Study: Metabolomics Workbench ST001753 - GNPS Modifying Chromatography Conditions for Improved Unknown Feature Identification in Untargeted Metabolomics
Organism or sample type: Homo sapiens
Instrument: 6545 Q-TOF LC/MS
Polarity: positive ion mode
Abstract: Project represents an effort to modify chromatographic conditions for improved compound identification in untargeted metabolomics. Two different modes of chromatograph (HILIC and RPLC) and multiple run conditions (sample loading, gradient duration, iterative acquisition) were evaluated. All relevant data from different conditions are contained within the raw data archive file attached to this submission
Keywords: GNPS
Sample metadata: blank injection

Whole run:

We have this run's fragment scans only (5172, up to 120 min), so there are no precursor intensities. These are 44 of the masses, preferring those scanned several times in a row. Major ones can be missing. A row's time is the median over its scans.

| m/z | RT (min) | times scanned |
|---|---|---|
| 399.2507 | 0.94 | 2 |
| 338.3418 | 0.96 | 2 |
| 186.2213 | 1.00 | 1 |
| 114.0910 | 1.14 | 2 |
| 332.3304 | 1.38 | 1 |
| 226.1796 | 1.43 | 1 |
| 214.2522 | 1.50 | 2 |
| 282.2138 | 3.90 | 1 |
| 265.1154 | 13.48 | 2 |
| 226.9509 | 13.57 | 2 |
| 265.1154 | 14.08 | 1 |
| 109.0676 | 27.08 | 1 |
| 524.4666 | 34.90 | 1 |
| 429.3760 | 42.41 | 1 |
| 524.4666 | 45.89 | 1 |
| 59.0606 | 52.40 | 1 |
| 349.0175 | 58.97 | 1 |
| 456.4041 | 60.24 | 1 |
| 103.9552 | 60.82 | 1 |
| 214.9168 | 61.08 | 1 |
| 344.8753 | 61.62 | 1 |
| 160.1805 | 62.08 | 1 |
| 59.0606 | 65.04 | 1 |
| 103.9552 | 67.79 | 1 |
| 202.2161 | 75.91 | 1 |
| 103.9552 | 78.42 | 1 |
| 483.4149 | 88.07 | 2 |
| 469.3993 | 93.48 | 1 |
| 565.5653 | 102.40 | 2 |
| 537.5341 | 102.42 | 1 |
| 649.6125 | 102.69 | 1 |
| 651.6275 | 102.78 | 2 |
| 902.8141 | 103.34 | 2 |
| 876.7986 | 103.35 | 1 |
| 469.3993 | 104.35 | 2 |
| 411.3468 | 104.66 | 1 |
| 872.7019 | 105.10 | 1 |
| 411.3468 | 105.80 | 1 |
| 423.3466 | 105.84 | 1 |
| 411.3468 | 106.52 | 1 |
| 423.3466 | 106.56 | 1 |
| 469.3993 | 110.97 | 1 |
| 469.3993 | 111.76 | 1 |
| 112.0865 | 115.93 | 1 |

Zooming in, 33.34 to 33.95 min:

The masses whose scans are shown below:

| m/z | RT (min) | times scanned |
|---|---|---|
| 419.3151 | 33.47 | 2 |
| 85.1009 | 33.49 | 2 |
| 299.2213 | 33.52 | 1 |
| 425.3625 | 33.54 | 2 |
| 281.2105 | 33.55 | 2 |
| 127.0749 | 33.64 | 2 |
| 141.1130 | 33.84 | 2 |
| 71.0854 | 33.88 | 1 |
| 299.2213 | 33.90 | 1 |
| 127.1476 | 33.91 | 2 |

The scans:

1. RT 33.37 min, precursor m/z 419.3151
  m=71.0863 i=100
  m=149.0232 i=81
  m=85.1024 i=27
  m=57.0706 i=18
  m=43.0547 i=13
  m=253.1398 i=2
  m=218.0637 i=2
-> [M+H]+ of Bis(3,5,5-trimethylhexyl) phthalate (C26H42O4); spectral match. CC(CCOC(=O)c1ccccc1C(=O)OCCC(C)CC(C)(C)C)CC(C)(C)C Stereochemistry is not determined.
Fragment ions:
149.0232 = C8H5O3+
85.1024 = C6H13+
71.0863 = C5H11+
57.0706 = C4H9+
43.0547 = C3H7+

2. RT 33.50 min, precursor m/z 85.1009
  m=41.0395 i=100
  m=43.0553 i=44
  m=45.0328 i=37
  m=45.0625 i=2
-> The ion is C6H13+.
Fragment ions:
43.0553 = C3H7+ (C3H6 lost)
41.0395 = C3H5+ (C3H8 lost)
Candidates for C6H12 [M+H]+, with the chance of each:
4-Methyl-1-pentene, C=CCC(C)C, p=0.15
other, p=0.85

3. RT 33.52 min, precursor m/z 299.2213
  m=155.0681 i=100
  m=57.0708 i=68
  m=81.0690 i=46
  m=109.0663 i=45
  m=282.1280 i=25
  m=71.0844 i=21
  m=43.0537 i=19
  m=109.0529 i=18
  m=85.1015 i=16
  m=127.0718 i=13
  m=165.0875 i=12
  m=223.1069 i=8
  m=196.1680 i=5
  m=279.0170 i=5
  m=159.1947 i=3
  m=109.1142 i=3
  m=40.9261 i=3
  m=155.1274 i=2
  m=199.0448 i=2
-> Tentative composition C17H31O4+. This ion alone may not settle the call. Some main peaks are unassigned, so the spectrum may be mixed.

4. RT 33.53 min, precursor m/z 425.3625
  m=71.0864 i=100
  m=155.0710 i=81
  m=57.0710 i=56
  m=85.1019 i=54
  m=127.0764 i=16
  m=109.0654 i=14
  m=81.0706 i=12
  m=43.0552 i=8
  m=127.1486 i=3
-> DINCH, C26H48O4, [M+H]+, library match (level 2). SMILES CC(C)CCCCCCOC(=O)C1CCCCC1C(=O)OCCCCCCC(C)C.
Fragment ions:
155.0710 = C8H11O3+
127.1486 = C9H19+ (*CCCCCCC(C)C)
127.0764 = C7H11O2+
109.0654 = C7H9O+
85.1019 = C6H13+ (*CCCC(C)C)
81.0706 = C6H9+
71.0864 = C5H11+ (*CCC(C)C)
57.0710 = C4H9+ (*CC(C)C)

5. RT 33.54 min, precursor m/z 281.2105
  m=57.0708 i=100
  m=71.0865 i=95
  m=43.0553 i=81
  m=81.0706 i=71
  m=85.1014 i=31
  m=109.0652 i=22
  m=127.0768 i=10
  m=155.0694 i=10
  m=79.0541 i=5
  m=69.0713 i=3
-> The ion is C17H29O3+.
Fragment ions:
155.0694 = C8H11O3+ (C9H18 lost)
109.0652 = C7H9O+ (C10H20O2 lost)
85.1014 = C6H13+ (C11H16O3 lost)
81.0706 = C6H9+
79.0541 = C6H7+
71.0865 = C5H11+
57.0708 = C4H9+
43.0553 = C3H7+

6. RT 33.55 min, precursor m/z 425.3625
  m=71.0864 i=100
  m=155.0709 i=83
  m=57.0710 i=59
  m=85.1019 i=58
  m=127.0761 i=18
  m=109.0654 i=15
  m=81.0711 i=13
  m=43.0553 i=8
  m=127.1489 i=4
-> DINCH, C26H48O4, [M+H]+, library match (level 2). SMILES CC(C)CCCCCCOC(=O)C1CCCCC1C(=O)OCCCCCCC(C)C.
Fragment ions:
155.0709 = C8H11O3+
127.1489 = C9H19+ (*CCCCCCC(C)C)
127.0761 = C7H11O2+
109.0654 = C7H9O+
85.1019 = C6H13+ (*CCCC(C)C)
71.0864 = C5H11+ (*CCC(C)C)
57.0710 = C4H9+ (*CC(C)C)

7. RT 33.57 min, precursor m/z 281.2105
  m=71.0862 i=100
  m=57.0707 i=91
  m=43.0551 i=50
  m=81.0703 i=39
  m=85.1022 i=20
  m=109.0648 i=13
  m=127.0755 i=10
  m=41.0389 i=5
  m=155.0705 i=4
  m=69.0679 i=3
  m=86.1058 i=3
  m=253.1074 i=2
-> The ion is C17H29O3+.
Fragment ions:
127.0755 = C7H11O2+ (C10H18O lost)
109.0648 = C7H9O+ (C10H20O2 lost)
85.1022 = C6H13+ (C11H16O3 lost)
81.0703 = C6H9+
71.0862 = C5H11+
57.0707 = C4H9+
43.0551 = C3H7+
41.0389 = C3H5+

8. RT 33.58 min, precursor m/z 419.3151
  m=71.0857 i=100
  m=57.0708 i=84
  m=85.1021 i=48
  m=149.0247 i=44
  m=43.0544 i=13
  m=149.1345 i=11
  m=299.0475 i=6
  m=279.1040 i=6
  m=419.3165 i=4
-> Neutral formula C26H42O4 ([M+H]+); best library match Bis(3,5,5-trimethylhexyl) phthalate, SMILES C(COC(=O)c1ccccc1C(=O)OCCC(C)CC(C)(C)C)C(C)CC(C)(C)C. Stereochemistry is not determined.
Fragment ions:
419.3165 = C26H43O4+ (precursor)
85.1021 = C6H13+
71.0857 = C5H11+
57.0708 = C4H9+
43.0544 = C3H7+

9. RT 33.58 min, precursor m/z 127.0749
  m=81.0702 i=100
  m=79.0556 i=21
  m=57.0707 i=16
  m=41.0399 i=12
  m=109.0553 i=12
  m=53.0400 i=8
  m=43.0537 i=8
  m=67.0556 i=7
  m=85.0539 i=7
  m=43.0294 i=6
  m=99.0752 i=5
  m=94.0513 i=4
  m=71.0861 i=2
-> Tentative composition C7H11O2+. The call may need more than this one scan.
Fragment ions:
81.0702 = C6H9+ (CH2O2 lost)
57.0707 = C4H9+ (C3H2O2 lost)
43.0537 = C3H7+ (C4H4O2 lost)

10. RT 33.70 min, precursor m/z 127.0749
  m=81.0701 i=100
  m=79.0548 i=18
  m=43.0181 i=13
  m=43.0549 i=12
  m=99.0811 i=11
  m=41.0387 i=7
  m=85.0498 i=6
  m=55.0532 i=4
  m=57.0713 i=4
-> The ion is C7H11O2+.
Fragment ions:
99.0811 = C6H11O+ (CO lost)
81.0701 = C6H9+ (CH2O2 lost)
79.0548 = C6H7+ (CH4O2 lost)
55.0532 = C4H7+ (C3H4O2 lost)
43.0549 = C3H7+ (C4H4O2 lost)
43.0181 = C2H3O+ (C5H8O lost)
41.0387 = C3H5+ (C4H6O2 lost)

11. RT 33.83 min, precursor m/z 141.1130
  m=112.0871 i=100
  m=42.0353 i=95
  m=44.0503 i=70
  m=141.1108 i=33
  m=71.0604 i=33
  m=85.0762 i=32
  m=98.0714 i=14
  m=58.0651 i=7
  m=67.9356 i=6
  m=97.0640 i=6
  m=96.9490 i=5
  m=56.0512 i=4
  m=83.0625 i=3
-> Neutral formula C6H12N4 ([M+H]+); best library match Methenamine, SMILES C1N2CN3CN1CN(C2)C3. Compound class: Organoheterocyclic compounds / Triazinanes.
Fragment ions:
112.0871 = C5H10N3+ (CH3N lost)
98.0714 = C4H8N3+ (C2H5N lost)
85.0762 = C4H9N2+ (C2H4N2 lost)
71.0604 = C3H7N2+ (C3H6N2 lost)
58.0651 = C3H8N+ (C3H5N3 lost)
44.0503 = C2H6N+ (C4H7N3 lost)

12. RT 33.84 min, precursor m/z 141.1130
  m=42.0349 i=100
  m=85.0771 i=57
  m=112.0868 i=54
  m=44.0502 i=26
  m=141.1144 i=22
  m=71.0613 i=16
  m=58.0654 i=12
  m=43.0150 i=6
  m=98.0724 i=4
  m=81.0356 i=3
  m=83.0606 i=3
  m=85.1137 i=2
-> Level 2: Methenamine | C6H12N4 | [M+H]+ | C1N2CN3CN1CN(C2)C3 A positional isomer or stereoisomer could give the same spectrum. Compound class: Triazinanes.
Fragment ions:
141.1144 = C6H13N4+ (precursor)
112.0868 = C5H10N3+ (CH3N lost)
98.0724 = C4H8N3+ (C2H5N lost)
85.0771 = C4H9N2+ (C2H4N2 lost)
83.0606 = C4H7N2+ (C2H6N2 lost)
71.0613 = C3H7N2+ (C3H6N2 lost)
58.0654 = C3H8N+ (C3H5N3 lost)
44.0502 = C2H6N+ (C4H7N3 lost)
42.0349 = C2H4N+ (C4H9N3 lost)

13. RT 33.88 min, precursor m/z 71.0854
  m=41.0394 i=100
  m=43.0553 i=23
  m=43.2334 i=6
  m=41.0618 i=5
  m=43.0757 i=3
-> The ion is C5H11+.
Fragment ions:
43.0553 = C3H7+ (C2H4 lost)
41.0394 = C3H5+ (C2H6 lost)

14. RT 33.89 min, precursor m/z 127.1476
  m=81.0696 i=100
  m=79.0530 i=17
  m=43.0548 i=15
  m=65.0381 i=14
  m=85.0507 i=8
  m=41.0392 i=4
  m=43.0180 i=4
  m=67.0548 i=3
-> The ion is C9H19+. Some main peaks are unassigned, so the spectrum may be mixed.

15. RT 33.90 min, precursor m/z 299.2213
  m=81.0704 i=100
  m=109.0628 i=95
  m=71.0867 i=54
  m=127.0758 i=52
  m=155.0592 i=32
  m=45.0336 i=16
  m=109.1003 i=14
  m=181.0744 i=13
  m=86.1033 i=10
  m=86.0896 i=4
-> Ion C17H31O4+, likely [M+H]+ of C17H30O4; structure open.
Fragment ions:
127.0758 = C7H11O2+ (C10H20O2 lost)
109.1003 = C8H13+ (C9H18O4 lost)
81.0704 = C6H9+
71.0867 = C5H11+
45.0336 = C2H5O+
Candidates for C17H30O4 [M+H]+, with the chance of each:
Mono-isononyl-cyclohexane-1,2-dicarboxylate, CCCCC(C)CCCOC(=O)C1CCCCC1C(=O)O, p=0.08
2-(7-methyloctoxycarbonyl)cyclohexane-1-carboxylic acid, CC(C)CCCCCCOC(=O)C1CCCCC1C(=O)O (in silico), p=0.06
other, p=0.86

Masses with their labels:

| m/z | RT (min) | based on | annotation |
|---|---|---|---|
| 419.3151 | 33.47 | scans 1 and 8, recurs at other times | putatively Bis(3,5,5-trimethylhexyl) phthalate or an isomer, C26H42O4 [M+H]+, usually a lab contaminant (perhaps background, or a peak's tail) |
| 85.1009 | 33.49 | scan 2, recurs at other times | C6H13+ (perhaps background, or a peak's tail) |
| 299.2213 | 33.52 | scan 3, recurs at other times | tentatively C17H31O4+ (the spectrum may be mixed) (perhaps background, or a peak's tail) |
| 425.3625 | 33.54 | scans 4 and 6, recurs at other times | putatively DINCH, C26H48O4 [M+H]+, usually a lab contaminant (perhaps background, or a peak's tail) |
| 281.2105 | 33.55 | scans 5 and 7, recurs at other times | C17H29O3+ (perhaps background, or a peak's tail) |
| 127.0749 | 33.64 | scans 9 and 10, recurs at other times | tentatively C7H11O2+ (perhaps background, or a peak's tail) |
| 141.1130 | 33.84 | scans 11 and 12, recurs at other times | putatively Methenamine, C6H12N4 [M+H]+, usually a lab contaminant (perhaps background, or a peak's tail) |
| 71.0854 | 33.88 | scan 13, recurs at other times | C5H11+ (perhaps background, or a peak's tail) |
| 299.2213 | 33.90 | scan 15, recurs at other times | probably C17H30O4 [M+H]+ (perhaps background, or a peak's tail) |
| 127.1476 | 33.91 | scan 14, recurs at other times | probably C9H19+ (the spectrum may be mixed) (perhaps background, or a peak's tail) |